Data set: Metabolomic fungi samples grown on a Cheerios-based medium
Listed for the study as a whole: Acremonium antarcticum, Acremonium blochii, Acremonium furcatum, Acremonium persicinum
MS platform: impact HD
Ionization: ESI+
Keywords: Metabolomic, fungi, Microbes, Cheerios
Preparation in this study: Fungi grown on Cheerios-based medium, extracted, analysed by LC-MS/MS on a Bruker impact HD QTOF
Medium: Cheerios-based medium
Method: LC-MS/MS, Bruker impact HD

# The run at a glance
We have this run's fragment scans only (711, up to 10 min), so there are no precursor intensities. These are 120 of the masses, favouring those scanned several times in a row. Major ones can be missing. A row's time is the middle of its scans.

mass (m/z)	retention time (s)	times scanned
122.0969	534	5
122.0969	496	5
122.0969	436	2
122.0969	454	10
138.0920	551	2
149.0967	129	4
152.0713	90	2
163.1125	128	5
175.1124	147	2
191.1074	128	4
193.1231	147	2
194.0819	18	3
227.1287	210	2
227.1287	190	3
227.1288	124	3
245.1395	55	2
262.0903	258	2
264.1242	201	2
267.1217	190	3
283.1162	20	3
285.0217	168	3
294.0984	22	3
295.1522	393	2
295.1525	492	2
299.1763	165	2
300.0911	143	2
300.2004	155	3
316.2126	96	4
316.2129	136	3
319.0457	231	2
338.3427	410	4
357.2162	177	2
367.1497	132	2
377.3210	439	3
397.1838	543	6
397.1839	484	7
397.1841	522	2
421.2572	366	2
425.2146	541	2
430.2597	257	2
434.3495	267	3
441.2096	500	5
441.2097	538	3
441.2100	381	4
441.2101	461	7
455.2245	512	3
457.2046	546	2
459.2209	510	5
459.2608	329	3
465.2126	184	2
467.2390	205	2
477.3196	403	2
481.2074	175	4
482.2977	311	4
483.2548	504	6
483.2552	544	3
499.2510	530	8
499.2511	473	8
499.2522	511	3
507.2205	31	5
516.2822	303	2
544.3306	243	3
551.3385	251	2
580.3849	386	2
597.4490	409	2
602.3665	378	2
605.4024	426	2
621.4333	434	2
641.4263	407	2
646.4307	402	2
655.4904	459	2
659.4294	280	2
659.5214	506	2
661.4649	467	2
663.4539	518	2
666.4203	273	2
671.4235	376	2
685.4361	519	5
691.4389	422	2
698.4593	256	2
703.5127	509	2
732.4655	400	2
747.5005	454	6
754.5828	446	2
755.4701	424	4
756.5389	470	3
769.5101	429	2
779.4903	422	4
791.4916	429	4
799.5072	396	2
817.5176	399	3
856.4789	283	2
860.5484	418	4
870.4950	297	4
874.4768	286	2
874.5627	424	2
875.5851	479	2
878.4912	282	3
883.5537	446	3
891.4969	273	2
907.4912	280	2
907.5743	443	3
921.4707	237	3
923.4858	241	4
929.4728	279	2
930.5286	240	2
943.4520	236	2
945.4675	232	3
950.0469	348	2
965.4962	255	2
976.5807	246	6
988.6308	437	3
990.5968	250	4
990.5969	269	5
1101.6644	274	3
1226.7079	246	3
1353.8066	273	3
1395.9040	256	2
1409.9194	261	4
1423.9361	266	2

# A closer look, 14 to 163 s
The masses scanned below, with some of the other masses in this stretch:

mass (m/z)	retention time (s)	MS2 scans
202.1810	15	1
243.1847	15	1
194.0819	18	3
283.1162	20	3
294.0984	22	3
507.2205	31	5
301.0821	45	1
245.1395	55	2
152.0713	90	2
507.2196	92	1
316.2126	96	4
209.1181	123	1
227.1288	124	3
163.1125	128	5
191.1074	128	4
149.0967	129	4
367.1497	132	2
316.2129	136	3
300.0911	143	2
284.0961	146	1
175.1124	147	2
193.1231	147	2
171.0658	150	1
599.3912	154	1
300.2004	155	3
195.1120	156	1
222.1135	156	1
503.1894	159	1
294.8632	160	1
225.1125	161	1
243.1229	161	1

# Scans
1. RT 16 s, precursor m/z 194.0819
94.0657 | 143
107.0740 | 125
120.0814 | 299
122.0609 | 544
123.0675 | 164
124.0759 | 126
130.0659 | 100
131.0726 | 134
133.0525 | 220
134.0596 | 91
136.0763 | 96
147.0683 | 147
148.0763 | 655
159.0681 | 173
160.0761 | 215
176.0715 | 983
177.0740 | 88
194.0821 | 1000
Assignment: The ion is C10H12NO3+.
Assigned peaks:
- 94.0657 = C6H8N+
- 107.0740 = C7H9N+•
- 120.0814 = C8H10N+ (loss of C2H2O3)
- 122.0609 = C7H8NO+ (loss of C3H4O2)
- 124.0759 = C7H10NO+ (loss of C3H2O2)
- 130.0659 = C9H8N+ (loss of CH2O2 + H2O)
- 133.0525 = C8H7NO+•
- 136.0763 = C8H10NO+ (loss of C2H2O2)
- 147.0683 = C9H9NO+•
- 148.0763 = C9H10NO+ (loss of CH2O2)
- 159.0681 = C10H9NO+•
- 176.0715 = C10H10NO2+ (loss of H2O)
- 194.0821 = C10H12NO3+ precursor

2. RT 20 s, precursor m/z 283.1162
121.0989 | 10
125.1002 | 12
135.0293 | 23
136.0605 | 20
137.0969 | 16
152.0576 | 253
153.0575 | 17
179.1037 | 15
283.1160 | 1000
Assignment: Low-mass fragments fit 137.0969 C9H13O+. No formula scored well. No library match.

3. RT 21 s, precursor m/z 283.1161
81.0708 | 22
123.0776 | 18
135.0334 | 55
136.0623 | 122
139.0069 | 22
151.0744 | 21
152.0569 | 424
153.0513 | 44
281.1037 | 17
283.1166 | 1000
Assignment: Low-mass fragments fit 81.0708 C6H9+. No formula scored well. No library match.

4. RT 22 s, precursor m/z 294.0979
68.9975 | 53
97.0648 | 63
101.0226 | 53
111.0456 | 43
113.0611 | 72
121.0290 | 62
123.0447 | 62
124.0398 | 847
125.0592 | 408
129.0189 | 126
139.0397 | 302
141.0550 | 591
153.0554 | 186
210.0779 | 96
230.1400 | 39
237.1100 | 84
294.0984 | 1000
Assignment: Low-mass fragments fit 153.0554 C8H9O3+, 139.0397 C7H7O3+, 124.0398 C6H6NO2+. No formula scored well. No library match.

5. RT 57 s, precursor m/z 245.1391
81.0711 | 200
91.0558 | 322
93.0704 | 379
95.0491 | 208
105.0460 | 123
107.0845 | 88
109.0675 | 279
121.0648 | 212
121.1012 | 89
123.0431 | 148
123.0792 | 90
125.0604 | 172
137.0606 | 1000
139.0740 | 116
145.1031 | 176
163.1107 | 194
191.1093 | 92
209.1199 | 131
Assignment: Best ion formula, uncertain: C12H21O5+. Much of the strong signal is not assigned to this ion.

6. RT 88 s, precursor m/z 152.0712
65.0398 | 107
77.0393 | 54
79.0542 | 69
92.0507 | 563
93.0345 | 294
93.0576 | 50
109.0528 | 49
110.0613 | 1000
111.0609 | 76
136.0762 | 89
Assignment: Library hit: Acetaminophen; C8H9NO2; [M+H]+; CC(=O)Nc1ccc(O)cc1. Ambiguous: 3-Acetamidophenol (CC(=O)Nc1cccc(O)c1) fits too.
Assigned peaks:
- 65.0398 = C5H5+ (loss of C3H5NO2)
- 92.0507 = C6H6N+ (loss of C2H4O2)
- 93.0345 = C6H5O+ (loss of C2H5NO)
- 110.0613 = C6H8NO+ (loss of C2H2O)

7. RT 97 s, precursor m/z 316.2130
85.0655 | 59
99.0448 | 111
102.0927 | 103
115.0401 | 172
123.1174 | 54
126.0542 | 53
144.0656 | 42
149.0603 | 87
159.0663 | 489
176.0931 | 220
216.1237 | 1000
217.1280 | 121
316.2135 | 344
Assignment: Tentatively COC(=O)CCC(=O)OCCN1C(C)(C)CC(O)CC1(C)C (C16H29NO5, [M+H]+).
Assigned peaks:
- 85.0655 = C5H9O+
- 99.0448 = C5H7O2+
- 102.0927 = C5H12NO+
- 115.0401 = C5H7O3+
- 123.1174 = C9H15+
- 144.0656 = C6H10NO3+
- 149.0603 = C9H9O2+
- 159.0663 = C7H11O4+
- 176.0931 = C7H14NO4+
- 216.1237 = C10H18NO4+
- 316.2135 = C16H30NO5+ precursor
Ranked candidates for C16H29NO5 [M+H]+:
- COC(=O)CCC(=O)OCCN1C(C)(C)CC(O)CC1(C)C, p=0.53
- C=C(CC(=O)OC)OOCCN1C(C)(C)CC(O)CC1(C)C, p=0.06
- COC(=O)CCC(=O)OCCN1C(C)(C)CCC(O)C1(C)C, p=0.03
- none of these, p=0.38

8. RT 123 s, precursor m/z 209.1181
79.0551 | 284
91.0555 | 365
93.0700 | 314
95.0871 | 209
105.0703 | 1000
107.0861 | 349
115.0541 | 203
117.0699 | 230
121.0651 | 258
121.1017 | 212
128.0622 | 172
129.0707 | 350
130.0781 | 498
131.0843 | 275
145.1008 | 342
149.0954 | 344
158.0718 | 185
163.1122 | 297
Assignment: The ion is C12H17O3+.
Assigned peaks:
- 79.0551 = C6H7+
- 91.0555 = C7H7+
- 93.0700 = C7H9+
- 105.0703 = C8H9+
- 107.0861 = C8H11+
- 115.0541 = C9H7+
- 117.0699 = C9H9+ (loss of C3H8O3)
- 121.0651 = C8H9O+ (loss of C4H8O2)
- 121.1017 = C9H13+ (loss of C3H4O3)
- 128.0622 = C10H8+•
- 129.0707 = C10H9+
- 130.0781 = C10H10+•
- 163.1122 = C11H15O+ (loss of CH2O2)

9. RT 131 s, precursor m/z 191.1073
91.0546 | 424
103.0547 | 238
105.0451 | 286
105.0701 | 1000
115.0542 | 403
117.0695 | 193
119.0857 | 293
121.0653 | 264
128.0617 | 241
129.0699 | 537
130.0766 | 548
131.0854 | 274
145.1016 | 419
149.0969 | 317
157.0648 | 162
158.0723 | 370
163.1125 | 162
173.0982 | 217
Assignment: The ion is C12H15O2+.
Assigned peaks:
- 91.0546 = C7H7+
- 103.0547 = C8H7+ (loss of C4H8O2)
- 105.0701 = C8H9+ (loss of C4H6O2)
- 115.0542 = C9H7+ (loss of C3H8O2)
- 117.0695 = C9H9+ (loss of C3H6O2)
- 119.0857 = C9H11+ (loss of C3H4O2)
- 121.0653 = C8H9O+ (loss of C4H6O)
- 129.0699 = C10H9+ (loss of C2H6O2)
- 131.0854 = C10H11+ (loss of C2H4O2)
- 145.1016 = C11H13+ (loss of CH2O2)
- 149.0969 = C10H13O+ (loss of C2H2O)
- 157.0648 = C11H9O+
- 163.1125 = C11H15O+ (loss of CO)

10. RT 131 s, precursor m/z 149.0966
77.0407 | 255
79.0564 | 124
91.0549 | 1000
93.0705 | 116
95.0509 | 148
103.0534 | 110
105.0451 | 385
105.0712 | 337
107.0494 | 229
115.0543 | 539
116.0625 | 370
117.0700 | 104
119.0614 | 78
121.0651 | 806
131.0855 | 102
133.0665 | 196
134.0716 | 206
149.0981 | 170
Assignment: The ion is C10H13O+.
Assigned peaks:
- 91.0549 = C7H7+ (loss of C3H6O)
- 93.0705 = C7H9+ (loss of C3H4O)
- 105.0712 = C8H9+ (loss of C2H4O)
- 107.0494 = C7H7O+ (loss of C3H6)
- 115.0543 = C9H7+
- 116.0625 = C9H8+•
- 117.0700 = C9H9+ (loss of CH4O)
- 121.0651 = C8H9O+ (loss of C2H4)
- 131.0855 = C10H11+ (loss of H2O)
- 149.0981 = C10H13O+ precursor

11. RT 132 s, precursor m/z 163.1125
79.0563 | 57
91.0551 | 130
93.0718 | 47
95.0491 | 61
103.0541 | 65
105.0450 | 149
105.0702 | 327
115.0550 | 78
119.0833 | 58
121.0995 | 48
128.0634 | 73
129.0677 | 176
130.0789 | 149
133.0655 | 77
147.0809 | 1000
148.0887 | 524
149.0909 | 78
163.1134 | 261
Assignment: The ion is C11H15O+.
Assigned peaks:
- 91.0551 = C7H7+ (loss of C4H8O)
- 95.0491 = C6H7O+ (loss of C5H8)
- 103.0541 = C8H7+ (loss of C3H8O)
- 105.0702 = C8H9+ (loss of C3H6O)
- 115.0550 = C9H7+
- 130.0789 = C10H10+•
- 133.0655 = C9H9O+ (loss of C2H6)
- 147.0809 = C10H11O+ (loss of CH4)
- 148.0887 = C10H12O+•
- 163.1134 = C11H15O+ precursor

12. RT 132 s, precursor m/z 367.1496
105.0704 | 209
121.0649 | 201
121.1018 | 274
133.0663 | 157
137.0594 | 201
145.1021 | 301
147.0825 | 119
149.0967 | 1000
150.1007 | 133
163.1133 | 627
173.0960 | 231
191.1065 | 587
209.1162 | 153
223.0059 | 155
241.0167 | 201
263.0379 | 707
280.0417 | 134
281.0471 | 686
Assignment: Low-mass fragments fit 163.1133 C11H15O+, 149.0967 C10H13O+, 145.1021 C11H13+, 121.1018 C9H13+, 105.0704 C8H9+. No formula scored well. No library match.

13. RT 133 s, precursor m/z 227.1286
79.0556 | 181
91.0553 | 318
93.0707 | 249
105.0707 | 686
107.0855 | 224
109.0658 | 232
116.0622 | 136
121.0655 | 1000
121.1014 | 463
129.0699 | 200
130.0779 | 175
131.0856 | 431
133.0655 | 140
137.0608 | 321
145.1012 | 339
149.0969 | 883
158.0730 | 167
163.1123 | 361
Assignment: Likely formula C12H18O4 ([M+H]+, ion C12H19O4+).
Assigned peaks:
- 91.0553 = C7H7+
- 93.0707 = C7H9+
- 105.0707 = C8H9+
- 107.0855 = C8H11+
- 109.0658 = C7H9O+
- 116.0622 = C9H8+•
- 121.0655 = C8H9O+
- 121.1014 = C9H13+
- 129.0699 = C10H9+
- 130.0779 = C10H10+•
- 131.0856 = C10H11+
- 133.0655 = C9H9O+
- 137.0608 = C8H9O2+ (loss of C4H10O2)
- 145.1012 = C11H13+
- 149.0969 = C10H13O+ (loss of C2H6O3)
- 158.0730 = C11H10O+•
- 163.1123 = C11H15O+ (loss of CH2O2 + H2O)
Ranked candidates for C12H18O4 [M+H]+:
- acremine A, CC(C)(O)C=CC1=CC(=O)C(C)(O)CC1O, p=0.10
- none of these, p=0.90

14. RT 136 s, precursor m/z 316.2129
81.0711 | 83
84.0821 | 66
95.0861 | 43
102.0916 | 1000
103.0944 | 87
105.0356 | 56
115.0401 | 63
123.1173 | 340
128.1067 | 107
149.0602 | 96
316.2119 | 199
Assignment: Likely formula C16H29NO5 ([M+H]+, ion C16H30NO5+). Likely class: Fatty Acyls.
Assigned peaks:
- 81.0711 = C6H9+
- 84.0821 = C5H10N+
- 95.0861 = C7H11+
- 102.0916 = C5H12NO+
- 115.0401 = C5H7O3+
- 123.1173 = C9H15+
- 128.1067 = C7H14NO+
- 149.0602 = C9H9O2+
- 316.2119 = C16H30NO5+ precursor
Ranked candidates for C16H29NO5 [M+H]+:
- COC(=O)CCC(=O)OCCN1C(C)(C)CC(O)CC1(C)C, p=0.11
- CC1(C)CC(OC(=O)CCCC(=O)O)CC(C)(C)N1CCO (in silico), p=0.03
- COC(=O)CCC(=O)OC1CC(C)(C)N(CCO)C(C)(C)C1 (in silico), p=0.03
- none of these, p=0.83

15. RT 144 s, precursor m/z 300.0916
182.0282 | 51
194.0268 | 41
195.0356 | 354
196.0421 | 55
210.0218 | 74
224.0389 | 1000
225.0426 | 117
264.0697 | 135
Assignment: Best ion formula, uncertain: C13H18NO5S+.
Assigned peaks:
- 182.0282 = C8H8NO2S+
- 195.0356 = C9H9NO2S+•
- 224.0389 = C10H10NO3S+ (loss of C3H8O2)
- 264.0697 = C13H14NO3S+ (loss of 2 H2O)
Ranked candidates for C13H17NO5S [M+H]+:
- CC(C)(O)C(O)C(O)c1cc(O)cc2c1NC(=O)CS2 (in silico), p=0.15
- none of these, p=0.85

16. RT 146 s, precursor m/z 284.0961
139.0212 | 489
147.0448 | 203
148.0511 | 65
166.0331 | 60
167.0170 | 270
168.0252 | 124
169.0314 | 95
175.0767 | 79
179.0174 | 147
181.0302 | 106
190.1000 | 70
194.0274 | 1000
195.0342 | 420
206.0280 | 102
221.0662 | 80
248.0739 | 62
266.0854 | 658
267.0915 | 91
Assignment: Likely formula C13H17NO4S ([M+H]+, ion C13H18NO4S+).
Assigned peaks:
- 139.0212 = C7H7OS+
- 147.0448 = C9H7O2+
- 166.0331 = C8H8NOS+
- 167.0170 = C8H7O2S+
- 168.0252 = C8H8O2S+•
- 175.0767 = C11H11O2+
- 179.0174 = C9H7O2S+
- 194.0274 = C9H8NO2S+ (loss of C4H10O2)
- 206.0280 = C10H8NO2S+
- 266.0854 = C13H16NO3S+ (loss of H2O)
Ranked candidates for C13H17NO4S [M+H]+:
- Gliomastin B, CC(C)(O)C(O)Cc1cc(O)cc2c1NC(=O)CS2, p=0.39
- none of these, p=0.61

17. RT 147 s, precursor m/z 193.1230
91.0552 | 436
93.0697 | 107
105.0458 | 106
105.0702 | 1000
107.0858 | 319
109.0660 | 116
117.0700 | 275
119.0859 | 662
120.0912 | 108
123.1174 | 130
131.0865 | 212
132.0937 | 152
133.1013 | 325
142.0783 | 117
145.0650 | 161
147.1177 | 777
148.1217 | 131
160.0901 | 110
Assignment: The ion is C12H17O2+.
Assigned peaks:
- 91.0552 = C7H7+
- 93.0697 = C7H9+
- 105.0702 = C8H9+ (loss of C4H8O2)
- 107.0858 = C8H11+ (loss of C4H6O2)
- 109.0660 = C7H9O+ (loss of C5H8O)
- 117.0700 = C9H9+ (loss of C3H8O2)
- 119.0859 = C9H11+ (loss of C3H6O2)
- 123.1174 = C9H15+ (loss of C3H2O2)
- 131.0865 = C10H11+ (loss of C2H6O2)
- 132.0937 = C10H12+•
- 133.1013 = C10H13+ (loss of C2H4O2)
- 142.0783 = C11H10+•
- 145.0650 = C10H9O+
- 147.1177 = C11H15+ (loss of CH2O2)

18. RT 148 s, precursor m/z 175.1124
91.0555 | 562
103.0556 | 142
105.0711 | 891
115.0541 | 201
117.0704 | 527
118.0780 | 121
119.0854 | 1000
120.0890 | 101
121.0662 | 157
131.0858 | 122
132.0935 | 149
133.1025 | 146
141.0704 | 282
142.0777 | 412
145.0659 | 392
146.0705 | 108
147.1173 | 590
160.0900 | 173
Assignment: The ion is C12H15O+.
Assigned peaks:
- 91.0555 = C7H7+ (loss of C5H8O)
- 103.0556 = C8H7+ (loss of C4H8O)
- 105.0711 = C8H9+ (loss of C4H6O)
- 115.0541 = C9H7+ (loss of C3H8O)
- 117.0704 = C9H9+ (loss of C3H6O)
- 118.0780 = C9H10+•
- 119.0854 = C9H11+ (loss of C3H4O)
- 121.0662 = C8H9O+ (loss of C4H6)
- 131.0858 = C10H11+ (loss of C2H4O)
- 132.0935 = C10H12+•
- 133.1025 = C10H13+ (loss of C2H2O)
- 141.0704 = C11H9+
- 142.0777 = C11H10+•
- 145.0659 = C10H9O+ (loss of C2H6)
- 147.1173 = C11H15+ (loss of CO)
- 160.0900 = C11H12O+•

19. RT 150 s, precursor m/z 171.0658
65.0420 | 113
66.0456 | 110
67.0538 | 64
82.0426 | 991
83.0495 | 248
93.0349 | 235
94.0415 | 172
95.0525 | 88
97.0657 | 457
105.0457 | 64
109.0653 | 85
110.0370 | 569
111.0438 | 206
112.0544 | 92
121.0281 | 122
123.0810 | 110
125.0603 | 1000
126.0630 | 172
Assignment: Likely formula C8H10O4 ([M+H]+, ion C8H11O4+).
Assigned peaks:
- 67.0538 = C5H7+
- 83.0495 = C5H7O+ (loss of C3H4O3)
- 93.0349 = C6H5O+ (loss of C2H6O3)
- 94.0415 = C6H6O+•
- 97.0657 = C6H9O+ (loss of C2H2O3)
- 109.0653 = C7H9O+ (loss of CH2O3)
- 110.0370 = C6H6O2+•
- 111.0438 = C6H7O2+ (loss of C2H4O2)
- 121.0281 = C7H5O2+
- 125.0603 = C7H9O2+ (loss of CH2O2)
Ranked candidates for C8H10O4 [M+H]+:
- Penicillic acid, C=C(C)C(=O)C(=CC(=O)O)OC, p=0.47
- 5-hydroxy-4-methoxy-5-prop-1-en-2-ylfuran-2-one, C=C(C)C1(O)OC(=O)C=C1OC, p=0.08
- Aspersclerotiorone G, C=C(OC)C1(O)OC(=O)C=C1C, p=0.06
- 3-methoxy-6,6-dimethylpyran-2,5-dione, COC1=CC(=O)C(C)(C)OC1=O, p=0.05
- none of these, p=0.34

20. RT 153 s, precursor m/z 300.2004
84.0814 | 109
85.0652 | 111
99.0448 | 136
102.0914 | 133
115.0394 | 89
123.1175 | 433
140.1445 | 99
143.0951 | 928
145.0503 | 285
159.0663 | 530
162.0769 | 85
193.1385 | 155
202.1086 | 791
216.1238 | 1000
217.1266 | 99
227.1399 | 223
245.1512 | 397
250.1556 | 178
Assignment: Low-mass fragments fit 140.1445 C9H18N+, 123.1175 C9H15+, 99.0448 C5H7O2+, 85.0652 C5H9O+, 84.0814 C5H10N+. No formula scored well. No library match.

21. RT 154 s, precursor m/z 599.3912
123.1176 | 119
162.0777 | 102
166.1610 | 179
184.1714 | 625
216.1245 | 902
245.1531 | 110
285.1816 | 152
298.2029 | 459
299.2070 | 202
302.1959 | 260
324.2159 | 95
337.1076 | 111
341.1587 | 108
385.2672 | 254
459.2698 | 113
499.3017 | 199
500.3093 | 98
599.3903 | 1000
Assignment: Low-mass fragments fit 123.1176 C9H15+. No formula scored well. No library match.

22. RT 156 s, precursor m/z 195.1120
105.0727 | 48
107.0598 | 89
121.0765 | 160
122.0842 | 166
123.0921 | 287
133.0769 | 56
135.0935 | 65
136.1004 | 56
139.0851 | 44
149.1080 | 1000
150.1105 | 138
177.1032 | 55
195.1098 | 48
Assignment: Low-mass fragments fit 149.1080 C9H13N2+, 133.0769 C8H9N2+, 123.0921 C7H11N2+, 121.0765 C7H9N2+. No formula scored well. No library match.

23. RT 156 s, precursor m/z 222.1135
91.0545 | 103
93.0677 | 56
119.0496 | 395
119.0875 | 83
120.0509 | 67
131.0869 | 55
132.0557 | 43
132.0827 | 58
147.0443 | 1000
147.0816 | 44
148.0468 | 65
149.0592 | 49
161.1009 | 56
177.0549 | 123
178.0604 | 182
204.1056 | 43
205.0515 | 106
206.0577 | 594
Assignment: The ion is C12H16NO3+.
Assigned peaks:
- 91.0545 = C7H7+
- 119.0496 = C8H7O+
- 131.0869 = C10H11+ (loss of C2H5NO3)
- 147.0443 = C9H7O2+ (loss of C3H9NO)
- 147.0816 = C10H11O+ (loss of C2H5NO2)
- 177.0549 = C10H9O3+ (loss of C2H7N)

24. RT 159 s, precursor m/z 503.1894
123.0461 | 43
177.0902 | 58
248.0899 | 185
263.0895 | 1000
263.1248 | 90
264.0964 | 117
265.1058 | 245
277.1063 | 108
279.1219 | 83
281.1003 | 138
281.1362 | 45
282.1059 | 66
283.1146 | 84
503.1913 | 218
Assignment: The ion is C24H32NaO10+. This scan alone may not settle the call.
Assigned peaks:
- 177.0902 = C9H14NaO2+
- 263.0895 = C12H16NaO5+
- 265.1058 = C12H18NaO5+
- 277.1063 = C13H18NaO5+
- 279.1219 = C13H20NaO5+
- 281.1003 = C12H18NaO6+
- 281.1362 = C13H22NaO5+
- 503.1913 = C24H32NaO10+ precursor

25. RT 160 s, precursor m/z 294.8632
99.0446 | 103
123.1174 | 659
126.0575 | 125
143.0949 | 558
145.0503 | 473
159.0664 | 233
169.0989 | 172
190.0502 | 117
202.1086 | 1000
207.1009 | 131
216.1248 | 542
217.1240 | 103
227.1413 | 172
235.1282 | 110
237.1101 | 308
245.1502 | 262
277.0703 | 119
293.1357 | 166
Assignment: No formula scored well. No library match.

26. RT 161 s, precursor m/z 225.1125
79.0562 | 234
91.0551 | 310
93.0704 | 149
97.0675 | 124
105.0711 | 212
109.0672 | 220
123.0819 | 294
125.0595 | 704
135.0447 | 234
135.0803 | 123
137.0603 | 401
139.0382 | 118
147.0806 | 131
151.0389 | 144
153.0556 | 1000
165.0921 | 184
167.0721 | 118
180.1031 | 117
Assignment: The ion is C12H17O4+.
Assigned peaks:
- 91.0551 = C7H7+
- 93.0704 = C7H9+
- 105.0711 = C8H9+
- 123.0819 = C8H11O+
- 125.0595 = C7H9O2+
- 135.0447 = C8H7O2+ (loss of C4H10O2)
- 135.0803 = C9H11O+ (loss of C3H6O3)
- 137.0603 = C8H9O2+ (loss of C4H8O2)
- 147.0806 = C10H11O+ (loss of C2H6O3)
- 151.0389 = C8H7O3+ (loss of C4H10O)
- 153.0556 = C8H9O3+ (loss of C4H8O)
- 165.0921 = C10H13O2+ (loss of C2H4O2)
- 167.0721 = C9H11O3+ (loss of C3H6O)

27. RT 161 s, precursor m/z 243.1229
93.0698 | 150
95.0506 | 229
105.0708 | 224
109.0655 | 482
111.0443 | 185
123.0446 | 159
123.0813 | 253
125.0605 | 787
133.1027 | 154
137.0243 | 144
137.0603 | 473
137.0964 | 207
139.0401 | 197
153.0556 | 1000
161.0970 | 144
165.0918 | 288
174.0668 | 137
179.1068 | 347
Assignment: Likely formula C12H18O5 ([M+H]+, ion C12H19O5+).
Assigned peaks:
- 93.0698 = C7H9+
- 95.0506 = C6H7O+
- 105.0708 = C8H9+
- 109.0655 = C7H9O+
- 111.0443 = C6H7O2+
- 123.0813 = C8H11O+
- 125.0605 = C7H9O2+
- 133.1027 = C10H13+
- 137.0603 = C8H9O2+
- 137.0964 = C9H13O+
- 139.0401 = C7H7O3+
- 153.0556 = C8H9O3+ (loss of C4H10O2)
- 161.0970 = C11H13O+
- 165.0918 = C10H13O2+ (loss of C2H6O3)
- 179.1068 = C11H15O2+ (loss of CH2O2 + H2O)

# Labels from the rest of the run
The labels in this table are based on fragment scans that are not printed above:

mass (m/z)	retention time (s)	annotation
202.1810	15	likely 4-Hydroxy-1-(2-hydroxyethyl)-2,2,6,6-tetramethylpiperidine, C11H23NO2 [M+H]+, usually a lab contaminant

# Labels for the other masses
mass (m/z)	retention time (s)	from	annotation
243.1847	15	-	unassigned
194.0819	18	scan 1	C10H12NO3+
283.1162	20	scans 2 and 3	unassigned
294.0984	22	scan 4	unassigned
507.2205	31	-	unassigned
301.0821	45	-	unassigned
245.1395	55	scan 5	tentatively C12H21O5+ (the spectrum may be mixed)
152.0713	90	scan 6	putatively Acetaminophen or an isomer, C8H9NO2 [M+H]+
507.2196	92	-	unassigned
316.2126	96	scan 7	tentatively COC(=O)CCC(=O)OCCN1C(C)(C)CC(O)CC1(C)C, C16H29NO5 [M+H]+, usually a lab contaminant
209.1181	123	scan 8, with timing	probably [M+H-H2O]+ of the molecule that gives 227.1288 (C12H18O4)
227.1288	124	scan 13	probably C12H18O4 [M+H]+
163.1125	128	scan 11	C11H15O+
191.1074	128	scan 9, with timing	probably [M+H-2H2O]+ of the molecule that gives 227.1288 (C12H18O4)
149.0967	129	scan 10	C10H13O+
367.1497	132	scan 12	unassigned
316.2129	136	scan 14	probably C16H29NO5 [M+H]+
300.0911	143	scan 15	tentatively C13H18NO5S+
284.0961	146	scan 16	probably C13H17NO4S [M+H]+
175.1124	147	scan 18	C12H15O+
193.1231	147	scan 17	C12H17O2+
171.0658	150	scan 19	probably C8H10O4 [M+H]+
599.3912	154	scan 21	unassigned
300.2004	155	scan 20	unassigned
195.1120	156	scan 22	unassigned
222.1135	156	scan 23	C12H16NO3+
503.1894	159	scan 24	probably C24H32NaO10+
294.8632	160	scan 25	unassigned
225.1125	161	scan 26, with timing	probably [M+H-H2O]+ of the molecule that gives 243.1229 (C12H18O5)
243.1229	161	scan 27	probably C12H18O5 [M+H]+

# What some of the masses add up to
- At 124 s, 3 masses probably come from one molecule, C12H18O4: 227.1288 [M+H]+, 209.1181 [M+H-H2O]+ and 191.1074 [M+H-2H2O]+.
- At 161 s, 2 masses probably come from one molecule, C12H18O5: 243.1229 [M+H]+ and 225.1125 [M+H-H2O]+.